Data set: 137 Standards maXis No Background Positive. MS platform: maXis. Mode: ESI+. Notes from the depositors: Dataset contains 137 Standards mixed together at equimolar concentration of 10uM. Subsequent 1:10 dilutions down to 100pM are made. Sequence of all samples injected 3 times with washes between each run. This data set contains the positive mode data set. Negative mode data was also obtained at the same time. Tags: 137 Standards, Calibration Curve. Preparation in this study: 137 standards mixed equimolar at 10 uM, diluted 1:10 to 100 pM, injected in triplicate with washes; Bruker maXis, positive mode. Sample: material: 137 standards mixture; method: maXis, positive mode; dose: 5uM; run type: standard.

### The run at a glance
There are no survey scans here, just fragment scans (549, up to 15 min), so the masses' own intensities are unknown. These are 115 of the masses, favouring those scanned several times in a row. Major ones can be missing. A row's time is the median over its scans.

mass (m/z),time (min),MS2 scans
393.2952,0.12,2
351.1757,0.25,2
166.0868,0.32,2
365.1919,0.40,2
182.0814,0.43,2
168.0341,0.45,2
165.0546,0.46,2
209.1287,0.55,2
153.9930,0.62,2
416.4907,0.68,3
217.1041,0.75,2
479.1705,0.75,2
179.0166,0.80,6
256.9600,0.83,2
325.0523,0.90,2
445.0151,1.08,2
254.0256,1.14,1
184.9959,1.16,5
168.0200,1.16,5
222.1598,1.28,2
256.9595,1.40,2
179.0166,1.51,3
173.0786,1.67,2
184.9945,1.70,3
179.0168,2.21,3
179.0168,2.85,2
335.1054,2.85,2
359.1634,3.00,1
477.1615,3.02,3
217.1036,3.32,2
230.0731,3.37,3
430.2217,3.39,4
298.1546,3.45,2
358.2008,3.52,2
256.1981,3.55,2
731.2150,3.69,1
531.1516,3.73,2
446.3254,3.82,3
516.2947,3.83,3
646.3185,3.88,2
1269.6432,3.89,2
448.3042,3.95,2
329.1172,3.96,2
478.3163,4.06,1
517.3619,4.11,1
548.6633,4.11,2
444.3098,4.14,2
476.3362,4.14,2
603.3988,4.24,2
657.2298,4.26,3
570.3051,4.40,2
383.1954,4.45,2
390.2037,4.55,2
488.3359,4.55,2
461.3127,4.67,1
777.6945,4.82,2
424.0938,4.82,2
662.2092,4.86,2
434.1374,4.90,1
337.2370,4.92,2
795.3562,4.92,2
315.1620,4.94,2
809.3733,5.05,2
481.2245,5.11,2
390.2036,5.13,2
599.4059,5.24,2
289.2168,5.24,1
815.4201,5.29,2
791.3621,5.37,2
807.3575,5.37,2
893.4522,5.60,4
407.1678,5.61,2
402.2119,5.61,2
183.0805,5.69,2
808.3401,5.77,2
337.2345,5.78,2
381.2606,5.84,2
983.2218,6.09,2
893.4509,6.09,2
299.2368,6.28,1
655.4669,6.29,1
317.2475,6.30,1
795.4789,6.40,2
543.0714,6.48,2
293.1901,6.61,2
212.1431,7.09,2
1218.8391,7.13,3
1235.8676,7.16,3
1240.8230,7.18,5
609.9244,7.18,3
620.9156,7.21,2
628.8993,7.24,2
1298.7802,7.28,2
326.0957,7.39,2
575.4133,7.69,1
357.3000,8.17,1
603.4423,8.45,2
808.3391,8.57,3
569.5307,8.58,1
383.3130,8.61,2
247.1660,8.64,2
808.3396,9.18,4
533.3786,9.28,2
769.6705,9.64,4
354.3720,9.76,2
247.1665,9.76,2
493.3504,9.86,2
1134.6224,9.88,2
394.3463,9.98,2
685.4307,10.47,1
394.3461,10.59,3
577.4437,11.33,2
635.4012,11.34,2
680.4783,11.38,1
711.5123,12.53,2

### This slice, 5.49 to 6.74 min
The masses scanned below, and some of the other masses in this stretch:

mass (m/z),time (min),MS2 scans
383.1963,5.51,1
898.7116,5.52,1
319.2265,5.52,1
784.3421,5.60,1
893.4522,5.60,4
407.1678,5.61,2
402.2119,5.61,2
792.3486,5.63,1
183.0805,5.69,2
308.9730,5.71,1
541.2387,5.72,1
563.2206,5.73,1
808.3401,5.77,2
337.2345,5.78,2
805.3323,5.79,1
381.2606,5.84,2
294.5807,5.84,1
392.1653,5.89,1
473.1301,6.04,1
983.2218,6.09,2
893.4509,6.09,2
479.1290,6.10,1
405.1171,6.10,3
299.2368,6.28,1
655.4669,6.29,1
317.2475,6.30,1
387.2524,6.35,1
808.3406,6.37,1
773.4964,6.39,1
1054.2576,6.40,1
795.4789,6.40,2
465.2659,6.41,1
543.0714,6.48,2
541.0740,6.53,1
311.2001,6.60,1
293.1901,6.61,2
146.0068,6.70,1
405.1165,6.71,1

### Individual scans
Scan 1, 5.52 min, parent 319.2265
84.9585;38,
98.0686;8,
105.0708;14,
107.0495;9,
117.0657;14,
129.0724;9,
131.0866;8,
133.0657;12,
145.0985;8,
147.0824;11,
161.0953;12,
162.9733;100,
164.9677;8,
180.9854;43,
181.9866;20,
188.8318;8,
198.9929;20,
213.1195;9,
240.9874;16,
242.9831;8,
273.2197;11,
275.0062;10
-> Likely formula C20H30O3 ([M+H]+, ion C20H31O3+). Some main peaks are unassigned, so the spectrum may be mixed.

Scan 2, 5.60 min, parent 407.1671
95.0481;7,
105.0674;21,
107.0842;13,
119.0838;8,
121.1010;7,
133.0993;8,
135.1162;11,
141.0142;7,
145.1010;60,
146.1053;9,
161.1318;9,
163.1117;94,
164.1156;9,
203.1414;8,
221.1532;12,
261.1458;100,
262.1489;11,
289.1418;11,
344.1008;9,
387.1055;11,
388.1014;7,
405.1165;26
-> [M+Na]+ of C19H28O8. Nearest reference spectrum Artesunate, CC1CCC2C(C)C(OC(=O)CCC(=O)O)OC3OC4(C)CCC1C32OO4; the fit is partial, so an isomer is as likely. Compound class: Prenol lipids.
Fragment ions:
  261.1458: C14H22NaO3+
  221.1532: C14H21O2+
  163.1117: C11H15O+
  161.1318: C12H17+
  145.1010: C11H13+
  135.1162: C10H15+
  121.1010: C9H13+
  95.0481: C6H7O+

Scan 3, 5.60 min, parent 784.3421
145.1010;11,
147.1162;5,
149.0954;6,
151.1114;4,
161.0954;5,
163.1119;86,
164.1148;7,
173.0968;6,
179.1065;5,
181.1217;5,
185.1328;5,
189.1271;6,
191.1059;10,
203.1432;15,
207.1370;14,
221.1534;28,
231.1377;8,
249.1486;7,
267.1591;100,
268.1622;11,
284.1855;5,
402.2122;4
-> Ion formula probably C43H50N3O11+.
Fragment ions:
  402.2122: C19H32NO8+
  284.1855: C15H26NO4+
  267.1591: C15H23O4+
  249.1486: C15H21O3+
  231.1377: C15H19O2+
  221.1534: C14H21O2+
  207.1370: C13H19O2+
  203.1432: C14H19O+
  191.1059: C12H15O2+
  189.1271: C13H17O+
  185.1328: C14H17+
  181.1217: C11H17O2+
  179.1065: C11H15O2+
  173.0968: C12H13O+
  163.1119: C11H15O+
  161.0954: C11H13O+
  151.1114: C10H15O+
  149.0954: C10H13O+
  147.1162: C11H15+
  145.1010: C11H13+

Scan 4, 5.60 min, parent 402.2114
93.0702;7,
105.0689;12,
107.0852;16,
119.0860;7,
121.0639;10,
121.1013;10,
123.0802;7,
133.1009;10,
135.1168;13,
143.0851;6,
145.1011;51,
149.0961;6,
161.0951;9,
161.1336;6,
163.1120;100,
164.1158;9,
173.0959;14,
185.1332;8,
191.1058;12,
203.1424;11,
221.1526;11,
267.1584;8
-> Appears at about the same time as scan 2, and together they fit one molecule, C19H28O8, as [M+Na]+ there and [M+NH4]+ here. Artesunate, C19H28O8, [M+NH4]+, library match (level 2). SMILES CC1CCC2C(C)C(OC(=O)CCC(=O)O)OC3OC4(C)CCC1C32OO4.
Fragment ions:
  267.1584: C15H23O4+ (piece *C1OC2OC3(C)CCC4C(C)CCC(C1C)C24OO3)
  221.1526: C14H21O2+
  203.1424: C14H19O+
  191.1058: C12H15O2+
  185.1332: C14H17+
  173.0959: C12H13O+
  163.1120: C11H15O+
  161.0951: C11H13O+
  149.0961: C10H13O+
  145.1011: C11H13+
  143.0851: C11H11+
  135.1168: C10H15+
  133.1009: C10H13+
  123.0802: C8H11O+
  121.1013: C9H13+
  121.0639: C8H9O+
  119.0860: C9H11+
  107.0852: C8H11+
  105.0689: C8H9+
  93.0702: C7H9+

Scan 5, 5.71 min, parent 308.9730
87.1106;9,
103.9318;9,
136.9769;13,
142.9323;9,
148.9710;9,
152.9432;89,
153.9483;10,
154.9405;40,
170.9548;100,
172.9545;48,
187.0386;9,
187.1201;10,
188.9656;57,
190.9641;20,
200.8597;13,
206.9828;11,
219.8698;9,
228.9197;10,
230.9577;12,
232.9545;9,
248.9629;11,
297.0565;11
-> Not annotated.

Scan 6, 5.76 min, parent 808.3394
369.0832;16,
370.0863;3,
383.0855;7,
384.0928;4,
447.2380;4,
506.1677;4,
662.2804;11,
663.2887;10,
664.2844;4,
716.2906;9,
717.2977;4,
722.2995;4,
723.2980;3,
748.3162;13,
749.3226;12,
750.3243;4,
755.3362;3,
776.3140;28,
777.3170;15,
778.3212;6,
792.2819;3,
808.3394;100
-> C43H51N3O11, [M+Na]+: Rifaximin or an isomer (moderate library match). COC1C=COC2(C)Oc3c(C)c(O)c4c(O)c(c5c(nc6cc(C)ccn65)c4c3C2=O)NC(=O)C(C)=CC=CC(C)C(O)C(C)C(O)C(C)C(OC(C)=O)C1C.
Fragment ions:
  808.3394: precursor
  776.3140: C42H47N3NaO10+ loss of CH4O
  662.2804: C37H41N3NaO7+

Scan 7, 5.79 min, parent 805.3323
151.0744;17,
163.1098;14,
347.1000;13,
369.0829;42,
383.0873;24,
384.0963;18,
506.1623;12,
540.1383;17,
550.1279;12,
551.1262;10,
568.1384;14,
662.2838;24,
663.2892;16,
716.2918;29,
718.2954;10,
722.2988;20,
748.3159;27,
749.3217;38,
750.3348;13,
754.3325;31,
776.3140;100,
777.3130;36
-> No confident match or formula.

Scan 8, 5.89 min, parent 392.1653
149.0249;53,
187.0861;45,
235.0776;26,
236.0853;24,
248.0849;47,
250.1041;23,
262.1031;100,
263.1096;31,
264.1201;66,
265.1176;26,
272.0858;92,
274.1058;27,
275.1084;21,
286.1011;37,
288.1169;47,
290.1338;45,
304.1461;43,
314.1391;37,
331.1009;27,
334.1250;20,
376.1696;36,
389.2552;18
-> Not annotated.

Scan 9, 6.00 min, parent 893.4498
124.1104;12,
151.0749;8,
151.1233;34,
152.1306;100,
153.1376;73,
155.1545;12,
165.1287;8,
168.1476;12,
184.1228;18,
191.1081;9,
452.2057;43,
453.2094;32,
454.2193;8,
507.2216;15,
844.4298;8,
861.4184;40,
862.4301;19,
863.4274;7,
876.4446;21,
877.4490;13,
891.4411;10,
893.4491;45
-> Ion formula probably C47H65N4O13+.
Candidates for C47H64N4O13 [M+H]+, with the chance of each:
  COC1C=COC2(C)Oc3c(C)c(O)c4c(O)c(c(C=NN5CCN(C6CCCC6)CC5)c(O)c4c3C2=O)NC(=O)C(CO)=CC=CC(C)C(O)C(C)C(O)C(C)C(OC(C)=O)C1C: 0.19
  COC1C=COC2(CO)Oc3c(C)c(O)c4c(O)c(c(C=NN5CCN(C6CCCC6)CC5)c(O)c4c3C2=O)NC(=O)C(C)=CC=CC(C)C(O)C(C)C(O)C(C)C(OC(C)=O)C1C: 0.07
  COC1C=COC2(C)Oc3c(C)c(O)c4c(O)c(c(C=NN5CCN(C6CCCC6)CC5)c(O)c4c3C2=O)NC(=O)C(C)=CC=CC(C)C(O)C(CO)C(O)C(C)C(OC(C)=O)C1C: 0.06
  COC1C=COC2(C)Oc3c(C)c(O)c4c(O)c(c(C=NN5CCN(C6CCCC6)CC5)c(O)c4c3C2=O)NC(=O)C(C)=CC=CC(CO)C(O)C(C)C(O)C(C)C(OC(C)=O)C1C: 0.03
  COC1C=COC2(C)Oc3c(C)c(O)c4c(O)c(c(C=NN5CCN(C6CCCC6)CC5)c(O)c4c3C2=O)NC(=O)C(C)=CC=CC(C)C(O)C(C)C(O)C(C)(O)C(OC(C)=O)C1C: 0.03
  not listed: 0.62
Fragment ions:
  893.4491: precursor
  876.4446: C47H64N4O12+•
  862.4301: C46H62N4O12+•
  155.1545: C9H19N2+
  153.1376: C9H17N2+
  151.1233: C9H15N2+
  151.0749: C9H11O2+

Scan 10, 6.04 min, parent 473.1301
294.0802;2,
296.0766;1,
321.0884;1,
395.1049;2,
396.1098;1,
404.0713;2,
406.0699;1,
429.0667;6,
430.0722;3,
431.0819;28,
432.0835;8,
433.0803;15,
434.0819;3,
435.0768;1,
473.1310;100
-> [M+H]+, C27H22Cl2N4, CC(C)N=c1cc2n(-c3ccc(Cl)cc3)c3ccccc3nc-2cc1Nc1ccc(Cl)cc1, Clofazimine [level 2].
Fragment ions:
  473.1310: precursor
  431.0819: C24H17Cl2N4+ loss of C3H6
  429.0667: C24H15Cl2N4+ loss of C3H8
  404.0713: C23H16Cl2N3+ loss of C4H7N
  321.0884: C18H14ClN4+

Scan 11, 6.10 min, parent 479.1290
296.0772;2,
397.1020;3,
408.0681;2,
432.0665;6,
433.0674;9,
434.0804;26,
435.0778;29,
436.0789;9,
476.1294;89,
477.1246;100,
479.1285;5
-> Likely metal adduct ion.

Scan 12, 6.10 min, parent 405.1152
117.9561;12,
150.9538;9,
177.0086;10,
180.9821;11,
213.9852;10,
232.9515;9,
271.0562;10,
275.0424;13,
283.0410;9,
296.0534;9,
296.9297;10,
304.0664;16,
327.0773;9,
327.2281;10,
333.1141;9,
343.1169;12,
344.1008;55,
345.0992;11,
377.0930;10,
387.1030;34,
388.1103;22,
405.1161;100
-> Tentatively Tosufloxacin, NC1CCN(c2nc3c(cc2F)c(=O)c(C(=O)O)cn3-c2ccc(F)cc2F)C1 (C19H15F3N4O3, [M+H]+).

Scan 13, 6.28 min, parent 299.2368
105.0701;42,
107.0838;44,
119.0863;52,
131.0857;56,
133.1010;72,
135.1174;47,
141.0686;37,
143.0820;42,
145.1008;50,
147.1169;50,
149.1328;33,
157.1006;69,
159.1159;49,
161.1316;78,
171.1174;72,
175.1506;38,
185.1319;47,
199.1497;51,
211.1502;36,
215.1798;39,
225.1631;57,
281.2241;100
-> The ion is C21H31O+. Class: Steroids and steroid derivatives.
Fragment ions:
  281.2241: C21H29+ loss of H2O
  225.1631: C17H21+ loss of C4H10O
  215.1798: C16H23+ loss of C5H8O
  185.1319: C14H17+
  171.1174: C13H15+
  161.1316: C12H17+
  159.1159: C12H15+
  157.1006: C12H13+
  149.1328: C11H17+
  147.1169: C11H15+
  145.1008: C11H13+
  141.0686: C11H9+
  135.1174: C10H15+
  133.1010: C10H13+
  131.0857: C10H11+
  119.0863: C9H11+
  105.0701: C8H9+

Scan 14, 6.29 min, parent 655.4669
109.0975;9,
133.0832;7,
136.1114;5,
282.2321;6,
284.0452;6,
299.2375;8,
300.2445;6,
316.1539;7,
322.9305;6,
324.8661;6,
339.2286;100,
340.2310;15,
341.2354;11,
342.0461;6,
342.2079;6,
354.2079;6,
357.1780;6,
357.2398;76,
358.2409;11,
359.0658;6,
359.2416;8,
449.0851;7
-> Tentatively pregnenolone, CC(=O)C1CCC2C3CC=C4CC(O)CCC4(C)C3CCC12C or a related isomer (C21H32O2, [2M+Na]+). Class: Steroids and steroid derivatives. This ion alone may not settle the call.
Fragment ions:
  339.2286: C21H32NaO2+
  299.2375: C21H31O+

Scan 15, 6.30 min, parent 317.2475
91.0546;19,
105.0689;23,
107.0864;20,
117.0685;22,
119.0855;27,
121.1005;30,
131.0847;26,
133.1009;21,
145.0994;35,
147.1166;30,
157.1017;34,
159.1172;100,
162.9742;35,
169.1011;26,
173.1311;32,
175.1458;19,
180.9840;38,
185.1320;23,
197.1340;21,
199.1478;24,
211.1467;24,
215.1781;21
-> Appears at about the same time as scan 14, and the two masses fit one molecule, C21H32O2, as [2M+Na]+ there and [M+H]+ here. Tentatively pregnenolone, CC(=O)C1CCC2C3CC=C4CC(O)CCC4(C)C3CCC12C or a related isomer (C21H32O2, [M+H]+). Class: Steroids and steroid derivatives.
Candidates for C21H32O2 [M+H]+, with the chance of each:
  pregnenolone, CC(=O)C1CCC2C3CC=C4CC(O)CCC4(C)C3CCC12C: 0.28
  CCC1CC(=O)C2(C)CCC3C(CC=C4CC(O)CCC43C)C12: 0.04
  CC=C1CCC2C3CC=C4CC(O)CC(O)C4(C)C3CCC12C: 0.03
  CC12CCC(O)CC1=CCC1C2CCC2(C)C1CCC21CCO1: 0.03
  not listed: 0.62
Fragment ions:
  215.1781: C16H23+
  199.1478: C15H19+
  185.1320: C14H17+
  173.1311: C13H17+
  169.1011: C13H13+
  159.1172: C12H15+
  157.1017: C12H13+
  147.1166: C11H15+
  133.1009: C10H13+
  131.0847: C10H11+
  121.1005: C9H13+
  119.0855: C9H11+
  105.0689: C8H9+
  91.0546: C7H7+

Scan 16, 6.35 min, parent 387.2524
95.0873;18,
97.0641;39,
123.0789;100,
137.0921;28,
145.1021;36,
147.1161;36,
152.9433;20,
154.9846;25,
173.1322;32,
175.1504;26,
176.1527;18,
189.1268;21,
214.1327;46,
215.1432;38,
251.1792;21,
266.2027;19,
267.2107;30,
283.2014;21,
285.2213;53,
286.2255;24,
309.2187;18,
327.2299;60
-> The ion is C24H35O4+.

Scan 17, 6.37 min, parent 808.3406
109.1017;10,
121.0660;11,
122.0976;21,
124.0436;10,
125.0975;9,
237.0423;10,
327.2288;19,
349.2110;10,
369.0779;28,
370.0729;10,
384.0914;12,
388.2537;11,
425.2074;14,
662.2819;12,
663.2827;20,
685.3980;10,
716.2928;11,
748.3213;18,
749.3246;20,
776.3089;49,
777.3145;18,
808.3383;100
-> The ion is C43H51N3NaO11+.
Fragment ions:
  808.3383: precursor
  662.2819: C37H41N3NaO7+
  370.0729: C13H17NNaO10+
  369.0779: C14H18NaO10+
  109.1017: C8H13+

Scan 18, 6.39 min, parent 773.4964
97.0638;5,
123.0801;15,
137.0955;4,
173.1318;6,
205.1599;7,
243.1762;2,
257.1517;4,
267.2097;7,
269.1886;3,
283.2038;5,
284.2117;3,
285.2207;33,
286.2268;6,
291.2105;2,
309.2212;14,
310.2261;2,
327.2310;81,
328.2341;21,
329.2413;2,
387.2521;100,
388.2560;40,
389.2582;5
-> Tentatively Medroxyprogesterone acetate, CC(=O)OC1(C(C)=O)CCC2C3CC(C)C4=CC(=O)CCC4(C)C3CCC21C or a related isomer (C24H34O4, [2M+H]+). This ion alone may not settle the call.
Fragment ions:
  387.2521: C24H35O4+
  327.2310: C22H31O2+
  309.2212: C22H29O+
  285.2207: C20H29O+
  283.2038: C20H27O+
  267.2097: C20H27+
  257.1517: C17H21O2+
  173.1318: C13H17+
  137.0955: C9H13O+
  123.0801: C8H11O+
  97.0638: C6H9O+

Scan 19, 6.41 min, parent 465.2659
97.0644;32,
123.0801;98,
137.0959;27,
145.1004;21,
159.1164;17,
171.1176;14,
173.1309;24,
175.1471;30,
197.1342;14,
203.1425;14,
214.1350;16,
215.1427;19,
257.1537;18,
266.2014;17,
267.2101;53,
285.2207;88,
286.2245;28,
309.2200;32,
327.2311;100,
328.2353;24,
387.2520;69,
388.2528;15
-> Low-mass fragments fit 171.1176 C13H15+, 159.1164 C12H15+, 145.1004 C11H13+.

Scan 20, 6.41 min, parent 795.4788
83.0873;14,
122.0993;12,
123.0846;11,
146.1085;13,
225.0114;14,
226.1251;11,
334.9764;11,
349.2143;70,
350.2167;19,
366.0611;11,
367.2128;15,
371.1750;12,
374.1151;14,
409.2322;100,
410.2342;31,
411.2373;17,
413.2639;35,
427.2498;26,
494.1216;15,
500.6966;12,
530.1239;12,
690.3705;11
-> Elutes with scan 18, and together they fit one molecule, C24H34O4, as [2M+H]+ there and [2M+Na]+ here. That would make the ion C48H68NaO8+.
Fragment ions:
  427.2498: C26H35O5+
  413.2639: C24H38NaO4+
  409.2322: C24H34NaO4+
  374.1151: C23H18O5+•
  367.2128: C20H31O6+
  146.1085: C11H14+•

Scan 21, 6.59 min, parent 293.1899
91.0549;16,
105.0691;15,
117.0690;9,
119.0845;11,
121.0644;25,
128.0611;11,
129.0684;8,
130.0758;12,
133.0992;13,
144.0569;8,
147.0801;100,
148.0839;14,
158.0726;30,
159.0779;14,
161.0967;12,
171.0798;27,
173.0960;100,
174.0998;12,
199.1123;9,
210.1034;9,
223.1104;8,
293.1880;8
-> The ion is C21H25O+.
Fragment ions:
  293.1880: precursor
  223.1104: C16H15O+ loss of C5H10
  199.1123: C14H15O+ loss of C7H10
  173.0960: C12H13O+
  171.0798: C12H11O+
  161.0967: C11H13O+
  158.0726: C11H10O+•
  147.0801: C10H11O+
  128.0611: C10H8+•
  121.0644: C8H9O+
  119.0845: C9H11+
  117.0690: C9H9+
  105.0691: C8H9+
  91.0549: C7H7+

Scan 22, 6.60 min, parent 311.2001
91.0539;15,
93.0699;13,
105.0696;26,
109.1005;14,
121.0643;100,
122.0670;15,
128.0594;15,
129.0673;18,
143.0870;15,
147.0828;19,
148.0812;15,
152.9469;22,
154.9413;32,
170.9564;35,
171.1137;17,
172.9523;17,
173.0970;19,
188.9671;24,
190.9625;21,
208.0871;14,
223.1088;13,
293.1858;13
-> Likely formula C21H26O2 ([M+H]+, ion C21H27O2+). Some main peaks are unassigned, so the spectrum may be mixed.

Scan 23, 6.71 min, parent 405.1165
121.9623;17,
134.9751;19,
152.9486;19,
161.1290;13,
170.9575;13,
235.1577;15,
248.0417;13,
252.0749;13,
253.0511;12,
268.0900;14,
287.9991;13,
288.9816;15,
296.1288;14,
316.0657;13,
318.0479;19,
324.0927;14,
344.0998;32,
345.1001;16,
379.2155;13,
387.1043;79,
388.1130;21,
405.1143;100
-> Tentatively Tosufloxacin, NC1CCN(c2nc3c(cc2F)c(=O)c(C(=O)O)cn3-c2ccc(F)cc2F)C1 (C19H15F3N4O3, [M+H]+). Class: Diazanaphthalenes.
Candidates for C19H15F3N4O3 [M+H]+, with the chance of each:
  Tosufloxacin, NC1CCN(c2nc3c(cc2F)c(=O)c(C(=O)O)cn3-c2ccc(F)cc2F)C1: 0.56
  not listed: 0.44
Fragment ions:
  405.1143: precursor
  388.1130: C19H15F3N4O2+•
  387.1043: C19H14F3N4O2+ loss of H2O
  344.0998: C18H13F3N3O+ loss of CH3NO2
  324.0927: C18H12F2N3O+ loss of CH4FNO2
  318.0479: C15H7F3N3O2+ loss of C4H9NO
  316.0657: C19H8F2N3+
  248.0417: C12H5F3N3+

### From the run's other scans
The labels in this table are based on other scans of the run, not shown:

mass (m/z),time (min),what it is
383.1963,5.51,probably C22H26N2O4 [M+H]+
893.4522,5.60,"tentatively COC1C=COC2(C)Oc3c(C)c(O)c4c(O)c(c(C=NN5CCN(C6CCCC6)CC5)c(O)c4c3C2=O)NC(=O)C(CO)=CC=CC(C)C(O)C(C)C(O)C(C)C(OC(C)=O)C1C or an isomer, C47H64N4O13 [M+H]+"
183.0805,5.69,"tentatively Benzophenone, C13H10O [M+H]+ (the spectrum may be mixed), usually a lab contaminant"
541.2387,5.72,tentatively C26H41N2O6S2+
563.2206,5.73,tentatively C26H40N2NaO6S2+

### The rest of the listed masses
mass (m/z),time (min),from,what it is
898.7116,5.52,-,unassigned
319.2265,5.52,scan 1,probably C20H30O3 [M+H]+ (the spectrum may be mixed)
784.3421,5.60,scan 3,tentatively C43H50N3O11+
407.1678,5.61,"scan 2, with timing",probably [M+Na]+ of the molecule that gives 402.2119 (putatively Artesunate)
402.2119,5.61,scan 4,"putatively Artesunate, C19H28O8 [M+NH4]+"
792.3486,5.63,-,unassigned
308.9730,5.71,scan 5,unassigned
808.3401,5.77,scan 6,"tentatively Rifaximin or an isomer, C43H51N3O11 [M+Na]+"
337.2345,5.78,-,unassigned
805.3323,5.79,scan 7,unassigned
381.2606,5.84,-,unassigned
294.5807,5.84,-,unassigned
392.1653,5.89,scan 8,unassigned
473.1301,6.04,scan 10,"putatively Clofazimine, C27H22Cl2N4 [M+H]+"
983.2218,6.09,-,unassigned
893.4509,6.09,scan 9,tentatively C47H65N4O13+
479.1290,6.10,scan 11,probably a metal adduct ion
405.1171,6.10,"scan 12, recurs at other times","tentatively Tosufloxacin, C19H15F3N4O3 [M+H]+ (perhaps background, or a peak's tail)"
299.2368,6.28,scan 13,C21H31O+
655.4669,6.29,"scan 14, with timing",probably [2M+Na]+ of the molecule that gives 317.2475 (tentatively pregnenolone or an isomer)
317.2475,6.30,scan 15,"tentatively pregnenolone or an isomer, C21H32O2 [M+H]+"
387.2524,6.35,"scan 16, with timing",probably [M+H]+ of the molecule that gives 773.4964 (tentatively Medroxyprogesterone acetate or an isomer)
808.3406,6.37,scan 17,C43H51N3NaO11+
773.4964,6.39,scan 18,"tentatively Medroxyprogesterone acetate or an isomer, C24H34O4 [2M+H]+"
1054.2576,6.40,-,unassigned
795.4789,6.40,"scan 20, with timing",probably [2M+Na]+ of the molecule that gives 773.4964 (tentatively Medroxyprogesterone acetate or an isomer)
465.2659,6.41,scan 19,unassigned
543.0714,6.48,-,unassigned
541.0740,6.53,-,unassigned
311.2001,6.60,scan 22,probably C21H26O2 [M+H]+ (the spectrum may be mixed)
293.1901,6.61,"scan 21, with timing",probably [M+H-H2O]+ of the molecule that gives 311.2001 (C21H26O2)
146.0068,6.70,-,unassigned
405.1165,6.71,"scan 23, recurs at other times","tentatively Tosufloxacin, C19H15F3N4O3 [M+H]+ (perhaps background, or a peak's tail)"

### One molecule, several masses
- At 5.61 min, 2 masses probably come from one molecule, putatively Artesunate (C19H28O8): 402.2119 [M+NH4]+ and 407.1678 [M+Na]+.
- At 6.30 min, 2 masses probably come from one molecule, tentatively pregnenolone or an isomer (C21H32O2): 317.2475 [M+H]+ and 655.4669 [2M+Na]+.
- At 6.39 min, 3 masses probably come from one molecule, tentatively Medroxyprogesterone acetate or an isomer (C24H34O4): 773.4964 [2M+H]+, 387.2524 [M+H]+ and 795.4789 [2M+Na]+.
- At 6.60 min, 2 masses probably come from one molecule, C21H26O2: 311.2001 [M+H]+ and 293.1901 [M+H-H2O]+.